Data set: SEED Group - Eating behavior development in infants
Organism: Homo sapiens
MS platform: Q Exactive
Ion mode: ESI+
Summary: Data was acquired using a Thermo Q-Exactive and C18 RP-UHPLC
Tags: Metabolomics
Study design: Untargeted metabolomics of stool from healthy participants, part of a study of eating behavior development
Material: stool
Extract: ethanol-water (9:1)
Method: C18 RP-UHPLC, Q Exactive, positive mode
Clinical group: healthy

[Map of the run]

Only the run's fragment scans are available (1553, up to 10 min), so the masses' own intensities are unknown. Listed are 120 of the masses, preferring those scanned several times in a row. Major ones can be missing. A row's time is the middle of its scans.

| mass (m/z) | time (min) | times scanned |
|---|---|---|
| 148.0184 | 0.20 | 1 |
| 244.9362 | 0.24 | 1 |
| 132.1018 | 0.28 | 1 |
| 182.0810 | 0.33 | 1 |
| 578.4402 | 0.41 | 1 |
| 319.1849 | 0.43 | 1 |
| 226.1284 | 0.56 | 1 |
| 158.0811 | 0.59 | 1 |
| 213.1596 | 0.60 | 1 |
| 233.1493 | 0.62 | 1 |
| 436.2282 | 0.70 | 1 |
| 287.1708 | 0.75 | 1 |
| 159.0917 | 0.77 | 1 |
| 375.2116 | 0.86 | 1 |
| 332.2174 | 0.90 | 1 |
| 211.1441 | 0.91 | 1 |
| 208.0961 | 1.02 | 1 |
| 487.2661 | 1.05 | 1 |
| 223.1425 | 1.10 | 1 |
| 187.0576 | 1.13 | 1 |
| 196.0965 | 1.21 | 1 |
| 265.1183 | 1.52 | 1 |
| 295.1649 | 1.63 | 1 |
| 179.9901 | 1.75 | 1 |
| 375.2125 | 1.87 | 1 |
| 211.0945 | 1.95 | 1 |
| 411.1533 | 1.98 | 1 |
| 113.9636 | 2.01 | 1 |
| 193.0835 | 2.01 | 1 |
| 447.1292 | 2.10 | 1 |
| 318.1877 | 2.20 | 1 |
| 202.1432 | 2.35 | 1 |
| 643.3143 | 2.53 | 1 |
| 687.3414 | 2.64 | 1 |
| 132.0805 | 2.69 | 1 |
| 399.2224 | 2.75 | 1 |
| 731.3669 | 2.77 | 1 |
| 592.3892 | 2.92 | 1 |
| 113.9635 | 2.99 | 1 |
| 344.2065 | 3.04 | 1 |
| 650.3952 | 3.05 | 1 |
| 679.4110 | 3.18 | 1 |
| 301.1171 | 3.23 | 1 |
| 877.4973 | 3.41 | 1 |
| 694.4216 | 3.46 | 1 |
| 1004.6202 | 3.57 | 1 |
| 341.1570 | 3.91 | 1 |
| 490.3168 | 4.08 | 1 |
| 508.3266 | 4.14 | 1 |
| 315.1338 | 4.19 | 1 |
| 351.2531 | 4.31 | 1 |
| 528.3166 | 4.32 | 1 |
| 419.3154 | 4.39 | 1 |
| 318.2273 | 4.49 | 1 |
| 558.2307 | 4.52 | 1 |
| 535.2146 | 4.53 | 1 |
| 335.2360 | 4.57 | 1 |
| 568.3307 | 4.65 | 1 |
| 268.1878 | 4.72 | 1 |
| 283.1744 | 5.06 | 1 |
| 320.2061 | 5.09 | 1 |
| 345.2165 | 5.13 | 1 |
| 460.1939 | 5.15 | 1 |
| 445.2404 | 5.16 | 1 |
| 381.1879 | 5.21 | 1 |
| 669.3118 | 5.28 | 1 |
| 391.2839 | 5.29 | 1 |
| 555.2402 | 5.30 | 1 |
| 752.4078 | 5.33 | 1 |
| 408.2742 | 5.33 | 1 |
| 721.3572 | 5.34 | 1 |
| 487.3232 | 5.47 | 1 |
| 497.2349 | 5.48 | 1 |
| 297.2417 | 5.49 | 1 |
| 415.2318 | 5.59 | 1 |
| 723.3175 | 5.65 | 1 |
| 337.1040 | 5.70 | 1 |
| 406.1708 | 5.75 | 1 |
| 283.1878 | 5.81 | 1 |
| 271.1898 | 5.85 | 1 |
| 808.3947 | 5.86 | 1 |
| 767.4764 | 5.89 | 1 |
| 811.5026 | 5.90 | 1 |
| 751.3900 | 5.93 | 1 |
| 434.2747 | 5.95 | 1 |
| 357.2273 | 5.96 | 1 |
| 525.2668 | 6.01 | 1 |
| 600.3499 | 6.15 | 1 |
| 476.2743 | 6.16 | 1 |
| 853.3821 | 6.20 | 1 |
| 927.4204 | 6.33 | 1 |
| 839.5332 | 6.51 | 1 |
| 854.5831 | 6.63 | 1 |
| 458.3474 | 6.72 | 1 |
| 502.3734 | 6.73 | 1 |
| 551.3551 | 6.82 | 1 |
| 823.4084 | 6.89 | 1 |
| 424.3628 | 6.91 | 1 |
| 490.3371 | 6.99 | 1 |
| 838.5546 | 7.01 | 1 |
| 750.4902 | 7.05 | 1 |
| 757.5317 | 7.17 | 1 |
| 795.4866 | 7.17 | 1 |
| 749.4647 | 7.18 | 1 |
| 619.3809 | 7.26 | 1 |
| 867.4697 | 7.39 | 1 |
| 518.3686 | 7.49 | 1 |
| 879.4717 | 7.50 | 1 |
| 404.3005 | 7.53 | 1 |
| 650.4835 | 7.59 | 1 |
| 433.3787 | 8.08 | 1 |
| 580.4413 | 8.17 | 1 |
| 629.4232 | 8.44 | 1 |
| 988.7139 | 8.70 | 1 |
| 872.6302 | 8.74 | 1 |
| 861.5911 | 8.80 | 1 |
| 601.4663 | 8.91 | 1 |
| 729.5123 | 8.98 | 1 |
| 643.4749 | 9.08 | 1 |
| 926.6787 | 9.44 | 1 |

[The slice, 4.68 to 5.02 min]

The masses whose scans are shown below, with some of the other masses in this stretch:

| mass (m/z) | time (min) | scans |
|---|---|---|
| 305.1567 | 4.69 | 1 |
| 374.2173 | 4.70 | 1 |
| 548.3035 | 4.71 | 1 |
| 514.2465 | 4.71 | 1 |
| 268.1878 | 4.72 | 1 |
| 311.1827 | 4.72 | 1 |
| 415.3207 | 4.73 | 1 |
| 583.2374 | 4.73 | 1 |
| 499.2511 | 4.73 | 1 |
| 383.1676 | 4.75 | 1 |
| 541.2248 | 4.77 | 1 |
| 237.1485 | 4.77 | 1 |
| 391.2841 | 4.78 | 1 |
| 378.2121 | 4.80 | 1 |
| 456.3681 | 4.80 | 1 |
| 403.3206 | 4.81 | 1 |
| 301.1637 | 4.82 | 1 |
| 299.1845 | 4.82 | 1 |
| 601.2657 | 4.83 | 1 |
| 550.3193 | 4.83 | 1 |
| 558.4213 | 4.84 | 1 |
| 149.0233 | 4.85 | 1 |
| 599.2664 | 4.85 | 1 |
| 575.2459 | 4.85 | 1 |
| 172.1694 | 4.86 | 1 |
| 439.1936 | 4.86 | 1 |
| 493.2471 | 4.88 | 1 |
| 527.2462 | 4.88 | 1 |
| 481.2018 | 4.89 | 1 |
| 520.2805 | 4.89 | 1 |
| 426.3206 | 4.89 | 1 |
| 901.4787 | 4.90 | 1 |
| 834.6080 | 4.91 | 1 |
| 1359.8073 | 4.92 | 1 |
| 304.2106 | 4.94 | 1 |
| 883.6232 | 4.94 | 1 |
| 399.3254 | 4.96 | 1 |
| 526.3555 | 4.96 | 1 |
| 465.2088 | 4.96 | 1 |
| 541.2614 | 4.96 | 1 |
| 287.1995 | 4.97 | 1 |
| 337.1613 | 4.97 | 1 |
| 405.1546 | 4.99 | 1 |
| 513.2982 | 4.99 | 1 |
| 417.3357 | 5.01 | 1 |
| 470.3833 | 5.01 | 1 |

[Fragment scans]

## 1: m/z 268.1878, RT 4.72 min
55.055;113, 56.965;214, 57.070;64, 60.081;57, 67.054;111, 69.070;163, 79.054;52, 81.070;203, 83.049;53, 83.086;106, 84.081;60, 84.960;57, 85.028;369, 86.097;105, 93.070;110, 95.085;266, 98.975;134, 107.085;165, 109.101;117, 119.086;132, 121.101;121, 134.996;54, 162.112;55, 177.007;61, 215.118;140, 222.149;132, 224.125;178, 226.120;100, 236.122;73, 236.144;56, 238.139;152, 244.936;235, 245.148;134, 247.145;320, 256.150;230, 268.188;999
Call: C13H27NNaO3+; most likely C13H27NO3 as [M+Na]+. No structure assigned. This ion alone may not settle the call.
Fragment ions:
55.055: C4H7+
57.070: C4H9+
60.081: C3H10N+
67.054: C5H7+
69.070: C5H9+
79.054: C6H7+
81.070: C6H9+
83.049: C5H7O+
83.086: C6H11+
84.081: C5H10N+
85.028: C4H5O2+
86.097: C5H12N+
93.070: C7H9+
95.085: C7H11+
107.085: C8H11+
109.101: C8H13+
119.086: C9H11+
121.101: C9H13+
162.112: C7H16NO3+
224.125: C10H19NNaO3+ (C3H8 lost)
268.188: precursor

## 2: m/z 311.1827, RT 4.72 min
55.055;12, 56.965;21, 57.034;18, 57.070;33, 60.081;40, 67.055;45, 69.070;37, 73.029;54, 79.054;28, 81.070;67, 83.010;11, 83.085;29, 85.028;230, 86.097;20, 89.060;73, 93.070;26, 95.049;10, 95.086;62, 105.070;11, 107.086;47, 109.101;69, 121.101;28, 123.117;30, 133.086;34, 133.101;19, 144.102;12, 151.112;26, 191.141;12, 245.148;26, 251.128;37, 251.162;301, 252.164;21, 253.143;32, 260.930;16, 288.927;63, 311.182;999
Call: C15H28NaO5+; most likely C15H28O5 as [M+Na]+. No structure assigned.
Fragment ions:
57.034: C3H5O+
57.070: C4H9+
67.055: C5H7+
69.070: C5H9+
73.029: C3H5O2+
79.054: C6H7+
81.070: C6H9+
83.085: C6H11+
85.028: C4H5O2+
89.060: C4H9O2+
93.070: C7H9+
95.086: C7H11+
107.086: C8H11+
109.101: C8H13+
121.101: C9H13+
123.117: C9H15+
151.112: C10H15O+
251.162: C13H24NaO3+ (C2H4O2 lost)
311.182: precursor

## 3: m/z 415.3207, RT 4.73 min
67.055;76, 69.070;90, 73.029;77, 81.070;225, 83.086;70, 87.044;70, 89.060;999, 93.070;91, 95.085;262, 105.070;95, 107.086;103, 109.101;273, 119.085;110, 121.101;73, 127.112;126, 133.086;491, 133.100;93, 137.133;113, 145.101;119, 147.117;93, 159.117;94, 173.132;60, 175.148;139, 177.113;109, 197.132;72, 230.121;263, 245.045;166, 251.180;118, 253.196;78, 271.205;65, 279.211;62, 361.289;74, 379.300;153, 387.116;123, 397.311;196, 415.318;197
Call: C27H43O3+; most likely C27H42O3 as [M+H]+. No structure assigned.
Fragment ions:
67.055: C5H7+
69.070: C5H9+
73.029: C3H5O2+
81.070: C6H9+
83.086: C6H11+
87.044: C4H7O2+
93.070: C7H9+
95.085: C7H11+
105.070: C8H9+
107.086: C8H11+
109.101: C8H13+
119.085: C9H11+
121.101: C9H13+
127.112: C8H15O+
137.133: C10H17+
145.101: C11H13+
147.117: C11H15+
159.117: C12H15+
173.132: C13H17+
175.148: C13H19+
197.132: C15H17+
253.196: C19H25+
271.205: C19H27O+
361.289: C27H37+ (3 H2O lost)
379.300: C27H39O+ (2 H2O lost)
397.311: C27H41O2+ (H2O lost)
415.318: precursor

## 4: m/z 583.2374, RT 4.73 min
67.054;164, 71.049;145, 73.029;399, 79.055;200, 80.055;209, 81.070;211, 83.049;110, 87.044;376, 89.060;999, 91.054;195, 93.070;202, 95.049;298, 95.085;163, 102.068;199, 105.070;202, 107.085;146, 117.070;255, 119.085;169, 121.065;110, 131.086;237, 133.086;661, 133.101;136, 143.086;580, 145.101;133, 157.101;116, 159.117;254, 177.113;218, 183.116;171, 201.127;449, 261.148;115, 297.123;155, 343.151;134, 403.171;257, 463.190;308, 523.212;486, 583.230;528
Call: By mass alone: 159.117 C12H15+, 157.101 C12H13+, 145.101 C11H13+, 143.086 C11H11+, 131.086 C10H11+, 121.065 C8H9O+, 119.085 C9H11+, 117.070 C9H9+, 107.085 C8H11+, 105.070 C8H9+, 95.085 C7H11+, 95.049 C6H7O+, 93.070 C7H9+, 91.054 C7H7+, 89.060 C4H9O2+, 87.044 C4H7O2+, 83.049 C5H7O+, 81.070 C6H9+, 79.055 C6H7+, 73.029 C3H5O2+, 71.049 C4H7O+, 67.054 C5H7+.

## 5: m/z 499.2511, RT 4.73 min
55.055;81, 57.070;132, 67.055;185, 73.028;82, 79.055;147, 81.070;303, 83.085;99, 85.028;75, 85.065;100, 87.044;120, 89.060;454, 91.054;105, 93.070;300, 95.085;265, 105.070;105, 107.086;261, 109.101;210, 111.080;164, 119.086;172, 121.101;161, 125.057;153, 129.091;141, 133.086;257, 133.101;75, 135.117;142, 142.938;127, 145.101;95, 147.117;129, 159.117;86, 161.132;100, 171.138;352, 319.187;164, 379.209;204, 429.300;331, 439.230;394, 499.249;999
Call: Best ion formula, uncertain: C23H40NaO10+.
Fragment ions:
55.055: C4H7+
57.070: C4H9+
67.055: C5H7+
73.028: C3H5O2+
79.055: C6H7+
81.070: C6H9+
83.085: C6H11+
85.028: C4H5O2+
85.065: C5H9O+
87.044: C4H7O2+
89.060: C4H9O2+
91.054: C7H7+
93.070: C7H9+
95.085: C7H11+
105.070: C8H9+
107.086: C8H11+
109.101: C8H13+
111.080: C7H11O+
119.086: C9H11+
121.101: C9H13+
125.057: C5H10NaO2+
129.091: C7H13O2+
135.117: C10H15+
145.101: C11H13+
147.117: C11H15+
159.117: C12H15+
161.132: C12H17+
171.138: C10H19O2+
319.187: C17H28NaO4+
379.209: C19H32NaO6+
439.230: C21H36NaO8+ (C2H4O2 lost)
499.249: precursor

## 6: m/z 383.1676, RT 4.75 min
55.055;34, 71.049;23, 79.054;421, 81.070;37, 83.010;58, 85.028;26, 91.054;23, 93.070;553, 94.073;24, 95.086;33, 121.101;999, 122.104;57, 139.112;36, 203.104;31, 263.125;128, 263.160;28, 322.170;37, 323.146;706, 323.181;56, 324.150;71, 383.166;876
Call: C17H28NaO8+; most likely C17H28O8 as [M+Na]+. No structure assigned. Likely class: Carboxylic acids and derivatives.
Fragment ions:
79.054: C6H7+
83.010: C2H4NaO2+
93.070: C7H9+
121.101: C9H13+
263.125: C13H20NaO4+
323.146: C15H24NaO6+ (C2H4O2 lost)
383.166: precursor
Structure candidates for C17H28O8 [M+Na]+, most likely first:
4,6,8-triacetyloxynonan-2-yl acetate, CC(=O)OC(C)CC(CC(CC(C)OC(C)=O)OC(C)=O)OC(C)=O: 0.06
[(2R,3R,4R,5S)-3,4,5-triacetyloxynonan-2-yl] acetate, CCCCC(OC(C)=O)C(OC(C)=O)C(OC(C)=O)C(C)OC(C)=O: 0.04
none of these: 0.90

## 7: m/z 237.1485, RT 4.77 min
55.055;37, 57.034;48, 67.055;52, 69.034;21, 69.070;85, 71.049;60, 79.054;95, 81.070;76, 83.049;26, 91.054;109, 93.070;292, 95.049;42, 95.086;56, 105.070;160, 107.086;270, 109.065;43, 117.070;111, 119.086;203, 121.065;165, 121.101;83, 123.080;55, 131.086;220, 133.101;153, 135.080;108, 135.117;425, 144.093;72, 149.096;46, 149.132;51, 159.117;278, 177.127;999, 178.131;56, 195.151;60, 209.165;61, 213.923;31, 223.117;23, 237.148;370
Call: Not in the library, but it fragments like Jasmonic acid (CCC=CCC1C(=O)CCC1CC(=O)O) offset by +26.0157 = +C2H2. 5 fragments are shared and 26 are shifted. So [M+H]+ of C14H20O3. The formula is firmer than the structure.
Fragment ions:
55.055: C4H7+
57.034: C3H5O+
67.055: C5H7+
69.034: C4H5O+
69.070: C5H9+
71.049: C4H7O+
79.054: C6H7+
81.070: C6H9+
83.049: C5H7O+
91.054: C7H7+
93.070: C7H9+
95.049: C6H7O+
95.086: C7H11+
105.070: C8H9+
107.086: C8H11+
109.065: C7H9O+
117.070: C9H9+
119.086: C9H11+
121.065: C8H9O+
121.101: C9H13+
123.080: C8H11O+
131.086: C10H11+
135.080: C9H11O+
135.117: C10H15+
149.096: C10H13O+ (C4H8O2 lost)
149.132: C11H17+ (C3H4O3 lost)
159.117: C12H15+ (C2H6O3 lost)
177.127: C12H17O+ (C2H4O2 lost)
237.148: precursor

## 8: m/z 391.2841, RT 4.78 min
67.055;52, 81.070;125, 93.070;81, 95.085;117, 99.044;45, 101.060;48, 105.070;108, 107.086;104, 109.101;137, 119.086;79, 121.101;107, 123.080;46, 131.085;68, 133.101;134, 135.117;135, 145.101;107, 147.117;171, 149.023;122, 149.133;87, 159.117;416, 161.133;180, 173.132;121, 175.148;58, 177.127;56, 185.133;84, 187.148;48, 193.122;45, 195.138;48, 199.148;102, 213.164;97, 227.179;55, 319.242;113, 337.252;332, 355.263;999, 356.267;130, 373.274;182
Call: C24H39O4+; most likely C24H38O4 as [M+H]+. No structure assigned.
Fragment ions:
67.055: C5H7+
81.070: C6H9+
93.070: C7H9+
95.085: C7H11+
99.044: C5H7O2+
101.060: C5H9O2+
105.070: C8H9+
107.086: C8H11+
109.101: C8H13+
119.086: C9H11+
121.101: C9H13+
123.080: C8H11O+
131.085: C10H11+
135.117: C10H15+
145.101: C11H13+
147.117: C11H15+
149.023: C8H5O3+
149.133: C11H17+
159.117: C12H15+
161.133: C12H17+
173.132: C13H17+
175.148: C13H19+
177.127: C12H17O+
185.133: C14H17+
187.148: C14H19+
193.122: C12H17O2+
195.138: C12H19O2+
199.148: C15H19+
213.164: C16H21+
227.179: C17H23+
319.242: C24H31+
337.252: C24H33O+ (3 H2O lost)
355.263: C24H35O2+ (2 H2O lost)
373.274: C24H37O3+ (H2O lost)
Structure candidates for C24H38O4 [M+H]+, most likely first:
CC(CCC(=O)O)C1CCC2C3CC(=O)C4CC(O)CCC4(C)C3CCC12C: 0.09
3beta,7beta-Dihydroxychol-5-en-24-oic Acid, CC(CCC(=O)O)C1CCC2C3C(O)C=C4CC(O)CCC4(C)C3CCC12C: 0.05
none of these: 0.86

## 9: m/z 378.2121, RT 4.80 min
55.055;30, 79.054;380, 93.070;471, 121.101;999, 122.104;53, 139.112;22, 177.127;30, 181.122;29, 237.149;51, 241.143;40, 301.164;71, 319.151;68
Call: Appears at about the same time as scan 6, and together they fit one molecule, C17H28O8, as [M+Na]+ there and [M+NH4]+ here. That would make the ion C17H32NO8+.
Fragment ions:
79.054: C6H7+
93.070: C7H9+
121.101: C9H13+
237.149: C14H21O3+
241.143: C13H21O4+
301.164: C15H25O6+ (C2H7NO2 lost)
Structure candidates for C17H28O8 [M+NH4]+, most likely first:
4,6,8-triacetyloxynonan-2-yl acetate, CC(=O)OC(C)CC(CC(CC(C)OC(C)=O)OC(C)=O)OC(C)=O: 0.21
[5-acetyloxy-3,3-bis(2-acetyloxyethyl)pentyl] acetate, CC(=O)OCCC(CCOC(C)=O)(CCOC(C)=O)CCOC(C)=O: 0.14
[(2R,3R,4R,5S)-3,4,5-triacetyloxynonan-2-yl] acetate, CCCCC(OC(C)=O)C(OC(C)=O)C(OC(C)=O)C(C)OC(C)=O: 0.06
none of these: 0.59

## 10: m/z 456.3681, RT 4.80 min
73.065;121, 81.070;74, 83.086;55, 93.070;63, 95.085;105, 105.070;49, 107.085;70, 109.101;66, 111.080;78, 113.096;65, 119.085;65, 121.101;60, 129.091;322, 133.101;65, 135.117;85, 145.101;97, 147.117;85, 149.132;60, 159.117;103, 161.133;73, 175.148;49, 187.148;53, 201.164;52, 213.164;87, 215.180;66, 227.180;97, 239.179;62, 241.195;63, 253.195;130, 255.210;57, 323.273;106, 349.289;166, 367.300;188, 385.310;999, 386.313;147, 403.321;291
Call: Tentatively CC(O)C(O)CCC(C)C1CCC2C3C(O)CC4CC(O)CCC4(C)C3CC(O)C12C or a related isomer (C26H46O5, [M+NH4]+). Likely class: Steroids and steroid derivatives.
Fragment ions:
73.065: C4H9O+
81.070: C6H9+
83.086: C6H11+
93.070: C7H9+
95.085: C7H11+
105.070: C8H9+
107.085: C8H11+
109.101: C8H13+
111.080: C7H11O+
113.096: C7H13O+
119.085: C9H11+
121.101: C9H13+
129.091: C7H13O2+
135.117: C10H15+
145.101: C11H13+
147.117: C11H15+
149.132: C11H17+
159.117: C12H15+
161.133: C12H17+
175.148: C13H19+
187.148: C14H19+
201.164: C15H21+
213.164: C16H21+
215.180: C16H23+
227.180: C17H23+
239.179: C18H23+
241.195: C18H25+
323.273: C24H35+
367.300: C26H39O+
385.310: C26H41O2+
403.321: C26H43O3+ (2 H2O + NH3 lost)
Structure candidates for C26H46O5 [M+NH4]+, most likely first:
CC(O)C(O)CCC(C)C1CCC2C3C(O)CC4CC(O)CCC4(C)C3CC(O)C12C: 0.22
CC(CCC(O)CCO)C1CCC2C3C(O)CC4CC(O)CCC4(C)C3CC(O)C12C: 0.13
none of these: 0.65

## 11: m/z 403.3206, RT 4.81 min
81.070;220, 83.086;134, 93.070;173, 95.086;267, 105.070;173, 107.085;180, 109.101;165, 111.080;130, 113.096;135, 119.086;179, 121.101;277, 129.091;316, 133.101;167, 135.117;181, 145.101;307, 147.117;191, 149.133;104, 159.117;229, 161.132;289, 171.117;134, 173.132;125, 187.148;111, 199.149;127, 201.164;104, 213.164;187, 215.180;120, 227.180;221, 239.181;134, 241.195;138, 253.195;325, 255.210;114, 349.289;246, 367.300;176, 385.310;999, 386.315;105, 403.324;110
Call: Comes out with scan 10, and together they fit one molecule, C26H46O5, as [M+NH4]+ there and [M+H-2H2O]+ here. So this ion is probably C26H43O3+.
Fragment ions:
81.070: C6H9+
83.086: C6H11+
93.070: C7H9+
95.086: C7H11+
105.070: C8H9+
107.085: C8H11+
109.101: C8H13+
111.080: C7H11O+
113.096: C7H13O+
119.086: C9H11+
121.101: C9H13+
129.091: C7H13O2+
135.117: C10H15+
145.101: C11H13+
147.117: C11H15+
149.133: C11H17+
159.117: C12H15+
161.132: C12H17+
171.117: C13H15+
173.132: C13H17+
187.148: C14H19+
199.149: C15H19+
201.164: C15H21+
213.164: C16H21+
215.180: C16H23+
227.180: C17H23+
241.195: C18H25+
255.210: C19H27+
349.289: C26H37+ (3 H2O lost)
367.300: C26H39O+ (2 H2O lost)
385.310: C26H41O2+ (H2O lost)
403.324: precursor

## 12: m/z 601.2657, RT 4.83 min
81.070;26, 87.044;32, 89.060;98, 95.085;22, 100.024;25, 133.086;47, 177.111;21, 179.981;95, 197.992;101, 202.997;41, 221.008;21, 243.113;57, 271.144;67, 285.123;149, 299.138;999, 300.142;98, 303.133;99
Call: Composition C33H37N4O7+; not identified further. Likely class: Tetrapyrroles and derivatives.
Fragment ions:
243.113: C14H15N2O2+
271.144: C16H19N2O2+
285.123: C16H17N2O3+
299.138: C17H19N2O3+
303.133: C16H19N2O4+

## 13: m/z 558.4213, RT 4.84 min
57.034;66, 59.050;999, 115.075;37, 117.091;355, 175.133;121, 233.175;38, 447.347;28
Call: PPG (9), CC(O)COC(C)COC(C)COC(C)COC(C)COC(C)COC(C)COC(C)COC(C)CO; C27H56O10, [M+NH4]+. No standard was run. Likely class: Organooxygen compounds.
Fragment ions:
57.034: C3H5O+
59.050: C3H7O+
117.091: C6H13O2+
175.133: C9H19O3+
Structure candidates for C27H56O10 [M+NH4]+, most likely first:
PPG (9), CC(O)COC(C)COC(C)COC(C)COC(C)COC(C)COC(C)COC(C)COC(C)CO: 0.97
none of these: 0.03

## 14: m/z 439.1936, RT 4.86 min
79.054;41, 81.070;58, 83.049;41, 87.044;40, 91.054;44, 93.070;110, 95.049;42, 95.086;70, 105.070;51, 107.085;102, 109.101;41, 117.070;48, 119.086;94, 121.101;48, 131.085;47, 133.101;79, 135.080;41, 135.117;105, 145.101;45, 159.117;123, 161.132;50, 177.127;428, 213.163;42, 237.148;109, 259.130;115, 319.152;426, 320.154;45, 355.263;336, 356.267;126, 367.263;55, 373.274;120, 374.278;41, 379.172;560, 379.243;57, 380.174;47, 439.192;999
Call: C20H32NaO9+; most likely C20H32O9 as [M+Na]+. No structure assigned.
Fragment ions:
79.054: C6H7+
81.070: C6H9+
83.049: C5H7O+
87.044: C4H7O2+
91.054: C7H7+
93.070: C7H9+
95.049: C6H7O+
95.086: C7H11+
105.070: C8H9+
107.085: C8H11+
109.101: C8H13+
117.070: C9H9+
119.086: C9H11+
121.101: C9H13+
131.085: C10H11+
135.080: C9H11O+
135.117: C10H15+
145.101: C11H13+
159.117: C12H15+
161.132: C12H17+
177.127: C12H17O+
213.163: C16H21+
237.148: C14H21O3+
259.130: C14H20NaO3+
319.152: C16H24NaO5+
379.172: C18H28NaO7+ (C2H4O2 lost)
439.192: precursor

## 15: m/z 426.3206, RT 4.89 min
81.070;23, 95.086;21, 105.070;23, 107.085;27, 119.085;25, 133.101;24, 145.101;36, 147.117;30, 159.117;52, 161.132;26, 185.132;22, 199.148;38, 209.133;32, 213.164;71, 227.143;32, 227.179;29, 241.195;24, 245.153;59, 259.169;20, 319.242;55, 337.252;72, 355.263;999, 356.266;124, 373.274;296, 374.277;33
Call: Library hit: cholic acid; C24H40O5; [M+NH4]+; CC(CCC(=O)O)C1CCC2C3C(O)CC4CC(O)CCC4(C)C3CC(O)C12C. No standard was run, so an isomer is possible. Belongs to Lipids and lipid-like molecules > Steroids and steroid derivatives.
Fragment ions:
81.070: C6H9+
95.086: C7H11+
105.070: C8H9+
107.085: C8H11+
119.085: C9H11+
145.101: C11H13+
147.117: C11H15+
159.117: C12H15+
161.132: C12H17+
185.132: C14H17+
199.148: C15H19+
209.133: C16H17+
213.164: C16H21+
227.143: C16H19O+
227.179: C17H23+
337.252: C24H33O+
355.263: C24H35O2+
373.274: C24H37O3+ (2 H2O + NH3 lost)

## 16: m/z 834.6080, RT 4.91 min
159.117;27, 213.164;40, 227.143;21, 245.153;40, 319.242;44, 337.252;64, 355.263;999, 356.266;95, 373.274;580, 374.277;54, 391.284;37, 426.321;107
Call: Appears at about the same time as scan 15, and together they fit one molecule, C24H40O5, as [M+NH4]+ there and [2M+NH4]+ here. So this ion is probably C48H84NO10+.
Fragment ions:
319.242: C24H31+
337.252: C24H33O+
355.263: C24H35O2+
373.274: C24H37O3+
426.321: C24H44NO5+

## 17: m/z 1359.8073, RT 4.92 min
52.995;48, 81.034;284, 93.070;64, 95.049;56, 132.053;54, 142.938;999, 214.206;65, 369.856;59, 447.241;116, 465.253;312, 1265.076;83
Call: By mass alone: 93.070 C7H9+, 81.034 C5H5O+.

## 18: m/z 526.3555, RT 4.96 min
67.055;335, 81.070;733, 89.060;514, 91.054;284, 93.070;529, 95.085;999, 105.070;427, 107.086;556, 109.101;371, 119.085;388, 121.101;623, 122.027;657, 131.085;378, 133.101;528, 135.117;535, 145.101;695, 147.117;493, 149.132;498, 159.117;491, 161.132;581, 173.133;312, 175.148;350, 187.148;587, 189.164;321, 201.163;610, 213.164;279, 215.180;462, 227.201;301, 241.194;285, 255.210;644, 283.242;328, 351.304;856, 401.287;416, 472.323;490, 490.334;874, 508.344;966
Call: C29H52NO5S+; most likely C29H51NO5S as [M+H]+. No structure assigned. Likely class: Steroids and steroid derivatives.
Fragment ions:
67.055: C5H7+
81.070: C6H9+
91.054: C7H7+
93.070: C7H9+
95.085: C7H11+
105.070: C8H9+
107.086: C8H11+
109.101: C8H13+
119.085: C9H11+
121.101: C9H13+
122.027: C3H8NO2S+
131.085: C10H11+
135.117: C10H15+
145.101: C11H13+
147.117: C11H15+
149.132: C11H17+
159.117: C12H15+
161.132: C12H17+
173.133: C13H17+
175.148: C13H19+
187.148: C14H19+
189.164: C14H21+
201.163: C15H21+
213.164: C16H21+
215.180: C16H23+
227.201: C14H27O2+
241.194: C18H25+
255.210: C19H27+
283.242: C21H31+
351.304: C26H39+
401.287: C26H41OS+
472.323: C29H46NO2S+ (3 H2O lost)
490.334: C29H48NO3S+ (2 H2O lost)
508.344: C29H50NO4S+ (H2O lost)

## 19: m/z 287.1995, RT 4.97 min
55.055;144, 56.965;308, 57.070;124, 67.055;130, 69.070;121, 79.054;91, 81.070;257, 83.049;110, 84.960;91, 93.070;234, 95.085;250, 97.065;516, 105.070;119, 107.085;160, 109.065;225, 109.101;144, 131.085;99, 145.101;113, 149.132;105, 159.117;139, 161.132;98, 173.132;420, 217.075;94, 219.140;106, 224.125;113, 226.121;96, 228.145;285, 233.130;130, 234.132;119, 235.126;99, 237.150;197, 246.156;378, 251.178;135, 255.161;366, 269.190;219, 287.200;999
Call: C19H27O2+; most likely C19H26O2 as [M+H]+. No structure assigned.
Fragment ions:
55.055: C4H7+
57.070: C4H9+
67.055: C5H7+
69.070: C5H9+
79.054: C6H7+
81.070: C6H9+
83.049: C5H7O+
93.070: C7H9+
95.085: C7H11+
97.065: C6H9O+
105.070: C8H9+
107.085: C8H11+
109.065: C7H9O+
109.101: C8H13+
131.085: C10H11+
145.101: C11H13+
149.132: C11H17+
159.117: C12H15+
161.132: C12H17+
173.132: C13H17+
269.190: C19H25O+ (H2O lost)
287.200: precursor

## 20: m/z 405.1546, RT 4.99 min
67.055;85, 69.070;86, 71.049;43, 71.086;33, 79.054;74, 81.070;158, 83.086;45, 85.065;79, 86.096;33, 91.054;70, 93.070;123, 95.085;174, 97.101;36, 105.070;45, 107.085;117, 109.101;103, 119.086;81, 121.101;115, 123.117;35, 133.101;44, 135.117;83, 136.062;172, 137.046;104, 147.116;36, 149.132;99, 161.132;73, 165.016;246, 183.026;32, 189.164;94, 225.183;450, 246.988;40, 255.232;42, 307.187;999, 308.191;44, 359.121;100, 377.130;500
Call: C16H30NaO8S+; most likely C16H30O8S as [M+Na]+. No structure assigned. Likely class: Fatty Acyls.
Fragment ions:
67.055: C5H7+
69.070: C5H9+
71.049: C4H7O+
79.054: C6H7+
81.070: C6H9+
83.086: C6H11+
85.065: C5H9O+
91.054: C7H7+
93.070: C7H9+
95.085: C7H11+
105.070: C8H9+
107.085: C8H11+
109.101: C8H13+
119.086: C9H11+
121.101: C9H13+
135.117: C10H15+
149.132: C11H17+
161.132: C12H17+
189.164: C14H21+
225.183: C12H26NaO2+
246.988: C6H8NaO7S+
307.187: C16H28NaO4+ (H2O4S lost)
Structure candidates for C16H30O8S [M+Na]+, most likely first:
4-(2-decoxyethoxy)-4-oxo-3-sulfobutanoic acid, CCCCCCCCCCOCCOC(=O)C(CC(=O)O)S(=O)(=O)O: 0.16
CCCCCCCCCCOCCOC(=O)CC(C(=O)O)S(=O)(=O)O (in silico): 0.07
none of these: 0.77

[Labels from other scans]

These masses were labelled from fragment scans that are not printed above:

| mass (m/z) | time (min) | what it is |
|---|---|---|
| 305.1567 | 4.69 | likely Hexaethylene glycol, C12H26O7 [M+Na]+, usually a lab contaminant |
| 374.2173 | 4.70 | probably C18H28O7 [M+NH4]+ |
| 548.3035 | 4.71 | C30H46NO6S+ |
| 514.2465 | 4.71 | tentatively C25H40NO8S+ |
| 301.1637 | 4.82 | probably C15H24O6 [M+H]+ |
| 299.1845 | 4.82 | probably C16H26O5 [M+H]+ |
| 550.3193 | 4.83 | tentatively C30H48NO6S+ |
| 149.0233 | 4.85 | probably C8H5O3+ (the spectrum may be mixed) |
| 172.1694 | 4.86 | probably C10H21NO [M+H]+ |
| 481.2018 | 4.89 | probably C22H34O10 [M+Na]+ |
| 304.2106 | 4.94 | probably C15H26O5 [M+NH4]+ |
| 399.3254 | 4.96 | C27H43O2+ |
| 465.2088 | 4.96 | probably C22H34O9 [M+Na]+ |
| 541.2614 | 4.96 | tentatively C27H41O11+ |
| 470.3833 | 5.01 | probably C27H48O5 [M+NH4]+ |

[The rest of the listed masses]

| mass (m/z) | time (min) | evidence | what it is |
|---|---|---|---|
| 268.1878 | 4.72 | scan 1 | probably C13H27NO3 [M+Na]+ |
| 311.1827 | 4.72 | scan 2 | probably C15H28O5 [M+Na]+ |
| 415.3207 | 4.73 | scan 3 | probably C27H42O3 [M+H]+ |
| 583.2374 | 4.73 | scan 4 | unlabelled |
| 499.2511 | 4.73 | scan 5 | tentatively C23H40NaO10+ |
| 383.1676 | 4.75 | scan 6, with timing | probably [M+Na]+ of the molecule that gives 378.2121 (C17H28O8) |
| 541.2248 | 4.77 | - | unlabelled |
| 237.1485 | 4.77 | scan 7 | probably C14H20O3 [M+H]+ |
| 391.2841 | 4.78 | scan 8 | probably C24H38O4 [M+H]+ |
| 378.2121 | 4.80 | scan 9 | probably C17H28O8 [M+NH4]+ |
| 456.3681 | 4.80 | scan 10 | tentatively CC(O)C(O)CCC(C)C1CCC2C3C(O)CC4CC(O)CCC4(C)C3CC(O)C12C or an isomer, C26H46O5 [M+NH4]+ |
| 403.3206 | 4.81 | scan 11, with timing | probably [M+H-2H2O]+ of the molecule that gives 456.3681 (C26H46O5) |
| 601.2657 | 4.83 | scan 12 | C33H37N4O7+ |
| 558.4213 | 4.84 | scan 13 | PPG (9), C27H56O10 [M+NH4]+, usually a lab contaminant |
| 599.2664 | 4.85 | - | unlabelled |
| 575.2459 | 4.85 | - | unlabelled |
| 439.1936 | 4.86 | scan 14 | probably C20H32O9 [M+Na]+ |
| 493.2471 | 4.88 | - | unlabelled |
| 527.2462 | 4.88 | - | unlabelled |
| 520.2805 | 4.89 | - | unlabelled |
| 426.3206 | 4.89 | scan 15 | putatively cholic acid, C24H40O5 [M+NH4]+ |
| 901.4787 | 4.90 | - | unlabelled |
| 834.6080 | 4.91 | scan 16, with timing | probably [2M+NH4]+ of the molecule that gives 426.3206 (putatively cholic acid) |
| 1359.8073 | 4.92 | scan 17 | unlabelled |
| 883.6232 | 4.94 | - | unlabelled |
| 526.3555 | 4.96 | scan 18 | probably C29H51NO5S [M+H]+ |
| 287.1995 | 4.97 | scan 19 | probably C19H26O2 [M+H]+ |
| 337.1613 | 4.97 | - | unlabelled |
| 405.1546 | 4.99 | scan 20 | probably C16H30O8S [M+Na]+ |
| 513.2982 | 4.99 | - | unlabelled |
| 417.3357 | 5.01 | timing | probably [M+H-2H2O]+ of the molecule that gives 470.3833 (C27H48O5) |

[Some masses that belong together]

- At 4.80 min, 2 masses probably come from one molecule, C17H28O8: 378.2121 [M+NH4]+ and 383.1676 [M+Na]+.
- At 4.80 min, 2 masses probably come from one molecule, tentatively CC(O)C(O)CCC(C)C1CCC2C3C(O)CC4CC(O)CCC4(C)C3CC(O)C12C or an isomer (C26H46O5): 456.3681 [M+NH4]+ and 403.3206 [M+H-2H2O]+.
- At 4.89 min, 2 masses probably come from one molecule, putatively cholic acid (C24H40O5): 426.3206 [M+NH4]+ and 834.6080 [2M+NH4]+.
- At 5.01 min, 2 masses probably come from one molecule, C27H48O5: 470.3833 [M+NH4]+ and 417.3357 [M+H-2H2O]+.